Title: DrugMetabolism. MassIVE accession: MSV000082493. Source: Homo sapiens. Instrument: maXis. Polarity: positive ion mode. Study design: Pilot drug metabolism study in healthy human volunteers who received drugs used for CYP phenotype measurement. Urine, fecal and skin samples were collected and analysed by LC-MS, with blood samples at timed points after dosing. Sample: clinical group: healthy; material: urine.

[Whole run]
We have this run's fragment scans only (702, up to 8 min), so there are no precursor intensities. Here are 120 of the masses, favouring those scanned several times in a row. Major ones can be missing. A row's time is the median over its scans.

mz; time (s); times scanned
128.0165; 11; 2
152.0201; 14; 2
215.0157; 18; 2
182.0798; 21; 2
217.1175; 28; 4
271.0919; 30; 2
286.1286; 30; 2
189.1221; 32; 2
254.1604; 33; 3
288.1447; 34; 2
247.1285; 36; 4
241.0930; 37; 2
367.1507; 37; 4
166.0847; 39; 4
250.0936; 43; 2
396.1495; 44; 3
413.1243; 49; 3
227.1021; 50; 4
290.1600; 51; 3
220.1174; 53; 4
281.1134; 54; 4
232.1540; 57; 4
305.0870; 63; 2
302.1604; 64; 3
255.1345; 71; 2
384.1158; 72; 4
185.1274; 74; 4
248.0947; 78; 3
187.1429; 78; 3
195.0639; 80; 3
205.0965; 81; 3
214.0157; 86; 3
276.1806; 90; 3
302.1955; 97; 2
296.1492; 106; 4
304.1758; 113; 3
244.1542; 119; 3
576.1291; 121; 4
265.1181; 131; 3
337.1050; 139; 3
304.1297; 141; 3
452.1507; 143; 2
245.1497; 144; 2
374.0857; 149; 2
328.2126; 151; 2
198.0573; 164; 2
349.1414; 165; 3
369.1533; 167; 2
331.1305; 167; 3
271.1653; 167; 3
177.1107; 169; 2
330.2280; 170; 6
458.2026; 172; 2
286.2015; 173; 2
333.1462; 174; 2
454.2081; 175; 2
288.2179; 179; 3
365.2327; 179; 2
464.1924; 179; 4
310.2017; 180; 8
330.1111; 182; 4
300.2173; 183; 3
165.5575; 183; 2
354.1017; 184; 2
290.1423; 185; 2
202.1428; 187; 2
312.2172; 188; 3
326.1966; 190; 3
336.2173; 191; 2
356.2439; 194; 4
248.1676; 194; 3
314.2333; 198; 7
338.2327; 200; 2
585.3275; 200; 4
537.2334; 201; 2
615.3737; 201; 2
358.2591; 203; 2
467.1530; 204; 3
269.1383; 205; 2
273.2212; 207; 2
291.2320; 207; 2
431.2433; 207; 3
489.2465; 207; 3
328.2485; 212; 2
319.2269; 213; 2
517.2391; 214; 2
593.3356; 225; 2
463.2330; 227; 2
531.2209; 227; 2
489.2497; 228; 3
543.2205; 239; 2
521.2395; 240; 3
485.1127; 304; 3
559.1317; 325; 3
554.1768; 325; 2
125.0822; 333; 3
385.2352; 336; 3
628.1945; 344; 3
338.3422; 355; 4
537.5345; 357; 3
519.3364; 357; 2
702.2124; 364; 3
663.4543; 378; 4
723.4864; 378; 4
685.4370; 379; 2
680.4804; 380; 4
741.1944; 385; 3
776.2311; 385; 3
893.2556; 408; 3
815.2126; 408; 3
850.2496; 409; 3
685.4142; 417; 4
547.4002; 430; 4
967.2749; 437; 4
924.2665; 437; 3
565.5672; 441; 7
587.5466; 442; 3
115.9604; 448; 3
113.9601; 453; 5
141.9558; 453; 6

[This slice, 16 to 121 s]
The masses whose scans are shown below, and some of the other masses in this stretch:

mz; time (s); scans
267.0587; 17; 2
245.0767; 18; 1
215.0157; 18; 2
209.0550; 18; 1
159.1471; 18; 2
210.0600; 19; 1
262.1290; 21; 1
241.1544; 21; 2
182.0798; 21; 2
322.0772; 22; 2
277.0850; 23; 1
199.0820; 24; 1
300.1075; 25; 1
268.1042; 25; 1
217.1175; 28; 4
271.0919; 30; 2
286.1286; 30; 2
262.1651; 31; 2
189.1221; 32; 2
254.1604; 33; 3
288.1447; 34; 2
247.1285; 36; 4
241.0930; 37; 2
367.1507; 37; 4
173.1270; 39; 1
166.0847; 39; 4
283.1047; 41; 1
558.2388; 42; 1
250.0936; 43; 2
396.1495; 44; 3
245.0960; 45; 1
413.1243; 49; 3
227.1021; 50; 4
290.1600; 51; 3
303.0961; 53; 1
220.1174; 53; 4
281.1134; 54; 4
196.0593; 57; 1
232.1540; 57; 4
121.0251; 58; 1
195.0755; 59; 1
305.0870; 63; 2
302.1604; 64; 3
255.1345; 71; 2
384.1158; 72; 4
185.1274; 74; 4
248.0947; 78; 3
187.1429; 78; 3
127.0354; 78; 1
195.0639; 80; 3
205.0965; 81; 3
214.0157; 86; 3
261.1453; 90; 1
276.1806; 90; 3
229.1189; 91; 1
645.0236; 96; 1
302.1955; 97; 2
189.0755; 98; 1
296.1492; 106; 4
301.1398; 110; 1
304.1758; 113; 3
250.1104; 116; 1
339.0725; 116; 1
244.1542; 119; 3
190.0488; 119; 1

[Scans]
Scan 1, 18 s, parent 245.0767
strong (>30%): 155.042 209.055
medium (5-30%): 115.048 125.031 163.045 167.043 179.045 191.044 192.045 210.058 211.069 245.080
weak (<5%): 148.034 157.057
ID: Formula C9H12N2O6, ion [M+H]+. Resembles Pseudouridine (c1(C2OC(CO)C(O)C2O)cnc(O)nc1O) but not peak for peak; possibly an isomer.
Fragment ions:
  167.043 = C7H7N2O3+ (loss of C2H6O3)
  179.045 = C8H7N2O3+
  191.044 = C9H7N2O3+ (loss of 3 H2O)
  209.055 = C9H9N2O4+ (loss of 2 H2O)

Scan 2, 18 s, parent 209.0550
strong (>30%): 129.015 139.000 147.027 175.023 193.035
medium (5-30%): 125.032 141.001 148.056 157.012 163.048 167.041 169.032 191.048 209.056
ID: Tentative composition C9H9N2O4+. May be an in-source fragment. Much of the strong signal is not assigned to this ion.

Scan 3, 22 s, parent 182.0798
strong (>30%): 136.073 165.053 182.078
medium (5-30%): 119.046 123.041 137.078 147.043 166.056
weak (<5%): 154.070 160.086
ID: [M+H]+ of Tyrosine (C9H11NO3); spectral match. NC(Cc1ccc(O)cc1)C(=O)O.
Fragment ions:
  147.043 = C9H7O2+ (loss of H2O + NH3)
  165.053 = C9H9O3+ (loss of NH3)
  182.078 = C9H12NO3+ (precursor)

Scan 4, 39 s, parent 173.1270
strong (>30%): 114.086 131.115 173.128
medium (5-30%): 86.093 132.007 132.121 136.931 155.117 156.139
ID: Tentative composition C8H17N2O2+. This scan alone may not settle the call. Much of the strong signal is not assigned to this ion.

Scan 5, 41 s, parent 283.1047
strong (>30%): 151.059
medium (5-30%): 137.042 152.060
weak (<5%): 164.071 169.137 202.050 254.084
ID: Composition C11H15N4O5+; not identified further. Estimated probability 0.94.
Fragment ions:
  151.059 = C5H11O5+

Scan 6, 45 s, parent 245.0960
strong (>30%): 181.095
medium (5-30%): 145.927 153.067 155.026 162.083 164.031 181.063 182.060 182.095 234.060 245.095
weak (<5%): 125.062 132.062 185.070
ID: Likely formula C10H16N2O3S ([M+H]+, ion C10H17N2O3S+). This scan alone may not settle the call. Estimated probability 0.77.
Fragment ions:
  153.067 = C7H9N2O2+ (loss of C3H8OS)
  155.026 = C6H7N2OS+ (loss of C4H10O2)
  181.063 = C5H13N2O3S+ (loss of C5H4)
  181.095 = C9H13N2O2+ (loss of CH4OS)
  245.095 = C10H17N2O3S+ (precursor)

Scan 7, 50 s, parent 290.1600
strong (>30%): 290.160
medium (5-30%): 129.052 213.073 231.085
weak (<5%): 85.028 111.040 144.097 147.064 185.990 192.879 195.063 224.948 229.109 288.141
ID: Composition C13H24NO6+; not identified further. Estimated probability 1.00.
Fragment ions:
  85.028 = C4H5O2+
  129.052 = C6H9O3+
  147.064 = C6H11O4+
  195.063 = C10H11O4+
  213.073 = C10H13O5+
  231.085 = C10H15O6+ (loss of C3H9N)
  290.160 = C13H24NO6+ (precursor)

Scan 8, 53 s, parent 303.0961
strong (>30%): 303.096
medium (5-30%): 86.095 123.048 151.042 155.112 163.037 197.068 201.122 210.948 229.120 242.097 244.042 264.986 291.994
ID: Composition C13H16N2NaO5+; not identified further. This ion alone may not settle the call.

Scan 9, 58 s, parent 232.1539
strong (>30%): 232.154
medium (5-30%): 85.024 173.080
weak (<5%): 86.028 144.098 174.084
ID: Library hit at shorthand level: CAR 4:0 | C11H21NO4 | [M+H]+. The spectrum gives chain length, not branching or attachment site.
Fragment ions:
  173.080 = C8H13O4+ (loss of C3H9N)
  232.154 = C11H22NO4+ (precursor)

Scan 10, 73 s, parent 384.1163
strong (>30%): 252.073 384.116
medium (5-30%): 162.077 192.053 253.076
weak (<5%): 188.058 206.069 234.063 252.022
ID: C14H17N5O8, seen as [M+H]+. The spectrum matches S-N6-succinyladenosine, O=C(O)CC(Nc1ncnc2c1ncn2C1OC(CO)C(O)C1O)C(=O)O (MSI level 2). No standard was run, so an isomer is possible.
Fragment ions:
  162.077 = C7H8N5+
  206.069 = C13H8N3+
  252.073 = C9H10N5O4+
  384.116 = C14H18N5O8+ (precursor)

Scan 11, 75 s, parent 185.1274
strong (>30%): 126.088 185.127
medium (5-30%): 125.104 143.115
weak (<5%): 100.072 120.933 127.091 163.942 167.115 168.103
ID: Composition C9H17N2O2+; not identified further. This scan alone may not settle the call.

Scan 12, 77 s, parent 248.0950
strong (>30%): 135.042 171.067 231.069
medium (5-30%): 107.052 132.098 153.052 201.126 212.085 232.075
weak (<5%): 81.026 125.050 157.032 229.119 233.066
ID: Tentative composition C10H18NO4S+. This scan alone may not settle the call. Estimated probability 0.84.
Fragment ions:
  107.052 = C4H11OS+
  135.042 = C8H7O2+
  153.052 = C8H9O3+
  231.069 = C10H15O4S+ (loss of NH3)

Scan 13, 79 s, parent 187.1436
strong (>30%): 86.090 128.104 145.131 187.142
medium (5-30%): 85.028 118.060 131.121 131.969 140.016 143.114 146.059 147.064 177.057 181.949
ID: Likely formula C9H18N2O2 ([M+H]+, ion C9H19N2O2+).

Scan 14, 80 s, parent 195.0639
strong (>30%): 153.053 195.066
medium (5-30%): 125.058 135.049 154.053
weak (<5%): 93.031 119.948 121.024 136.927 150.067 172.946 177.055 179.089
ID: [M+H]+ of C10H10O4; a weak lead is Vanillin acetate, COc1cc(C=O)ccc1OC(C)=O or something close to it. Estimated probability 0.68.
Candidates for C10H10O4 [M+H]+, with the chance of each:
  Vanillin acetate, COc1cc(C=O)ccc1OC(C)=O (0.19)
  not listed (0.81)
Fragment ions:
  125.058 = C7H9O2+ (loss of C3H2O2)
  153.053 = C8H9O3+ (loss of C2H2O)
  177.055 = C10H9O3+ (loss of H2O)
  195.066 = C10H11O4+ (precursor)

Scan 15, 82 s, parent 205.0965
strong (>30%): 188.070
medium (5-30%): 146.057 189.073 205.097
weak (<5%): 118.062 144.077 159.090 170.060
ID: Putatively Tryptophan (C11H12N2O2, [M+H]+): NC(Cc1c[nH]c2ccccc12)C(=O)O Ambiguous: O=C(O)CNCc1c[nH]c2ccccc12 fits too.
Fragment ions:
  159.090 = C10H11N2+ (loss of CH2O2)
  170.060 = C11H8NO+ (loss of H2O + NH3)
  188.070 = C11H10NO2+ (loss of NH3)
  205.097 = C11H13N2O2+ (precursor)

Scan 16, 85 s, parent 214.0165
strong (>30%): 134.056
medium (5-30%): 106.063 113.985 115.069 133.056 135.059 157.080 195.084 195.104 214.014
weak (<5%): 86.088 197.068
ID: Composition C8H8NO4S+; not identified further. This scan alone may not settle the call. Much of the strong signal is not assigned to this ion.

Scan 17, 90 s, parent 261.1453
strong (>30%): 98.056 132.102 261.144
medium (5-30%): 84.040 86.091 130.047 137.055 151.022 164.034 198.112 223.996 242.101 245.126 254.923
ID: [M+H]+ of C11H20N2O5; a weak lead is gamma-Glutamylleucine, CC(C)CC(NC(=O)CCC(N)C(=O)O)C(=O)O or something close to it.

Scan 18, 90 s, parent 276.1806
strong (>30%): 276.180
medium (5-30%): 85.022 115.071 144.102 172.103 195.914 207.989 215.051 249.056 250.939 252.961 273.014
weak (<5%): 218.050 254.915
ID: Composition C13H26NO5+; not identified further. This scan alone may not settle the call.

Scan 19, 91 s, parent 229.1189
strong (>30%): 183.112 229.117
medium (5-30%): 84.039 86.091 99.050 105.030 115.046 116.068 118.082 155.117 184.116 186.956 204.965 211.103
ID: Likely formula C10H16N2O4 ([M+H]+, ion C10H17N2O4+). Estimated probability 0.95.
Candidates for C10H16N2O4 [M+H]+, with the chance of each:
  Pyroglutamylvaline, CC(C)C(NC(=O)C1CCC(=O)N1)C(=O)O (0.44)
  not listed (0.56)
Fragment ions:
  105.030 = C2H5N2O3+
  155.117 = C8H15N2O+ (loss of C2H2O3)
  183.112 = C9H15N2O2+ (loss of CH2O2)
  229.117 = C10H17N2O4+ (precursor)

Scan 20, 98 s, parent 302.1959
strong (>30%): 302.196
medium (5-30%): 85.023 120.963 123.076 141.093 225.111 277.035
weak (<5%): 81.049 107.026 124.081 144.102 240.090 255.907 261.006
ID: Tentative composition C15H28NO5+.

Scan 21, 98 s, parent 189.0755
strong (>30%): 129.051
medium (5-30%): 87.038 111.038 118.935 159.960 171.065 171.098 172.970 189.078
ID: Tentative composition C8H13O5+. Much of the strong signal is not assigned to this ion.

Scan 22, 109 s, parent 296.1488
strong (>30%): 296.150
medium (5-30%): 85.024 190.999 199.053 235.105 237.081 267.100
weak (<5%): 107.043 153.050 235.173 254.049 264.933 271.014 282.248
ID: Tentative composition C15H22NO5+. This scan alone may not settle the call.

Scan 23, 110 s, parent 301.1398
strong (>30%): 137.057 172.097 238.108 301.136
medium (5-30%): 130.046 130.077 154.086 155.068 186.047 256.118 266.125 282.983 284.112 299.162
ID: Tentative composition C13H21N2O6+. Estimated probability 0.67. Class: Carboxylic acids and derivatives.
Fragment ions:
  154.086 = C8H12NO2+
  155.068 = C8H11O3+
  172.097 = C8H14NO3+
  238.108 = C12H16NO4+ (loss of CH5NO2)
  256.118 = C12H18NO5+ (loss of CH3NO)
  284.112 = C13H18NO6+ (loss of NH3)
  301.136 = C13H21N2O6+ (precursor)

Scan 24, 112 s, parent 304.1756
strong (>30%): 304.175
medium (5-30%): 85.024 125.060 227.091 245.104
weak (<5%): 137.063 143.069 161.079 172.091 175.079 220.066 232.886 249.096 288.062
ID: Tentative composition C14H26NO6+. This scan alone may not settle the call.

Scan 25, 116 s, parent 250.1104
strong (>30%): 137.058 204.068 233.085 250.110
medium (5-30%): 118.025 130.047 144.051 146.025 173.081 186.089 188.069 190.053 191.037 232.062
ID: Precursor loses NH3 to 233.085, C2H6O to 204.068, C3H9N to 191.037. Tentative formulas, best first: C10H20NO4S+, score 0.65. The first would be C10H19NO4S as [M+H]+. Assuming C10H20NO4S+: assigned ions: 233.085 C10H17O4S+, 204.068 C8H14NO3S+, 191.037 C7H11O4S+, 190.053 C7H12NO3S+, 173.081 C8H13O4+, 146.025 C5H8NO2S+, 137.058 C8H9O2+.

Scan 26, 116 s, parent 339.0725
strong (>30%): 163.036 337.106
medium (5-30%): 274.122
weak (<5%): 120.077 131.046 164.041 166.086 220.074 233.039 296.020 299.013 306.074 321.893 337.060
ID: Tentative composition C15H15O9+. Much of the strong signal is not assigned to this ion.

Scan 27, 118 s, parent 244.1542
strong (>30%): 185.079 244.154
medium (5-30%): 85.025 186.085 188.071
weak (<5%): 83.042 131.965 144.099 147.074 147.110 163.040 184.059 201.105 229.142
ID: Composition C12H22NO4+; not identified further.

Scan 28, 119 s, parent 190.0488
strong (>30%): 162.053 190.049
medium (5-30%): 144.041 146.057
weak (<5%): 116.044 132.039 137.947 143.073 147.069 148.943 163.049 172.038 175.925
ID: Likely formula C10H7NO3 ([M+H]+, ion C10H8NO3+). Estimated probability 0.92. Class: Quinolines and derivatives. This scan alone may not settle the call.
Fragment ions:
  162.053 = C9H8NO2+ (loss of CO)
  172.038 = C10H6NO2+ (loss of H2O)
  190.049 = C10H8NO3+ (precursor)

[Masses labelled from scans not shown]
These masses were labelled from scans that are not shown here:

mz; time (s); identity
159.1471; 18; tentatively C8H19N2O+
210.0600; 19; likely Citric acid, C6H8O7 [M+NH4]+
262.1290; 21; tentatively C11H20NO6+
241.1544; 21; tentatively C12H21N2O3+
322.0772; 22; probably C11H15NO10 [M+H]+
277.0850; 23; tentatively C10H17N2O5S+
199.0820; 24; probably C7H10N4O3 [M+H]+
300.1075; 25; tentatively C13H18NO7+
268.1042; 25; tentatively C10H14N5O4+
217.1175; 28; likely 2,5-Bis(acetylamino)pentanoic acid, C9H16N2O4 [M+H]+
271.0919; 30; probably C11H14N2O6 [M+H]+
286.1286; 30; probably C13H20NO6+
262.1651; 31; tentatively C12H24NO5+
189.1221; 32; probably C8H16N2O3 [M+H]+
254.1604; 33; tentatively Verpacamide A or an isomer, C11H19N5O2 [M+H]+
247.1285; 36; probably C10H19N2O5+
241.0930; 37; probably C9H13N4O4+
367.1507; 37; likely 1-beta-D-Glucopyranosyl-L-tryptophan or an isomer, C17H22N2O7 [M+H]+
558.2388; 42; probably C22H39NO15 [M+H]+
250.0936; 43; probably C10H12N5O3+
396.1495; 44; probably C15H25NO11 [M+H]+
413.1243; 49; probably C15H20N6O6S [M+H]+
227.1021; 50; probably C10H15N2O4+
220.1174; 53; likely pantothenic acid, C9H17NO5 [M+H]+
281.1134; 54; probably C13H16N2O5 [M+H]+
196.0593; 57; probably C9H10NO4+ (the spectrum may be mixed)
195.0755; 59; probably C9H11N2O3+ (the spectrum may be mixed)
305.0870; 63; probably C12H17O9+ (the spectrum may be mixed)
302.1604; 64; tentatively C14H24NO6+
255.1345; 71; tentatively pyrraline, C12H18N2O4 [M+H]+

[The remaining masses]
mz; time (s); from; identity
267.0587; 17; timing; probably [M+Na]+ of the molecule that gives 245.0767 (tentatively Pseudouridine or an isomer)
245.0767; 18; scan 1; tentatively Pseudouridine or an isomer, C9H12N2O6 [M+H]+
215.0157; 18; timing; probably [M+Na]+ of the molecule that gives 210.0600 (likely Citric acid)
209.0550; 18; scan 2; tentatively C9H9N2O4+ (the spectrum may be mixed)
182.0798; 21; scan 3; putatively Tyrosine, C9H11NO3 [M+H]+
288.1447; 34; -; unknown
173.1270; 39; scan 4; tentatively C8H17N2O2+ (the spectrum may be mixed)
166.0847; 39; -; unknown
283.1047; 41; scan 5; C11H15N4O5+
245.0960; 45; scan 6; probably C10H16N2O3S [M+H]+
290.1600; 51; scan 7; C13H24NO6+
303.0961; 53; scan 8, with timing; probably [M+Na]+ of the molecule that gives 281.1134 (C13H16N2O5)
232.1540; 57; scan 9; putatively CAR 4:0, C11H21NO4 [M+H]+
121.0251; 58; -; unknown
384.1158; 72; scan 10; putatively S-N6-succinyladenosine, C14H17N5O8 [M+H]+
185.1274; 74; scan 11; probably C9H17N2O2+
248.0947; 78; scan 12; tentatively C10H18NO4S+
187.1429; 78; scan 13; probably C9H18N2O2 [M+H]+
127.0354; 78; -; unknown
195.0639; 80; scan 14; tentatively Vanillin acetate or an isomer, C10H10O4 [M+H]+
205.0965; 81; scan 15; putatively Tryptophan or an isomer, C11H12N2O2 [M+H]+
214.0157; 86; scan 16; probably C8H8NO4S+ (the spectrum may be mixed)
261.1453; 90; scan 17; tentatively gamma-Glutamylleucine or an isomer, C11H20N2O5 [M+H]+
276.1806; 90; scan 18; probably C13H26NO5+
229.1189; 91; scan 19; probably C10H16N2O4 [M+H]+
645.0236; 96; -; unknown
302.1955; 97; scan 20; tentatively C15H28NO5+
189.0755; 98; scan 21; tentatively C8H13O5+ (the spectrum may be mixed)
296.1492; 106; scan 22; tentatively C15H22NO5+
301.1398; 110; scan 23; tentatively C13H21N2O6+
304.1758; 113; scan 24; tentatively C14H26NO6+
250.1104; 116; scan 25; unknown
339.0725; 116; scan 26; tentatively C15H15O9+ (the spectrum may be mixed)
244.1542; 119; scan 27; probably C12H22NO4+
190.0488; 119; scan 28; probably C10H7NO3 [M+H]+

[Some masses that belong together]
- At 18 s, 2 masses probably come from one molecule, tentatively Pseudouridine or an isomer (C9H12N2O6): 245.0767 [M+H]+ and 267.0587 [M+Na]+.
- At 19 s, 2 masses probably come from one molecule, likely Citric acid (C6H8O7): 210.0600 [M+NH4]+ and 215.0157 [M+Na]+.
- At 54 s, 2 masses probably come from one molecule, C13H16N2O5: 281.1134 [M+H]+ and 303.0961 [M+Na]+.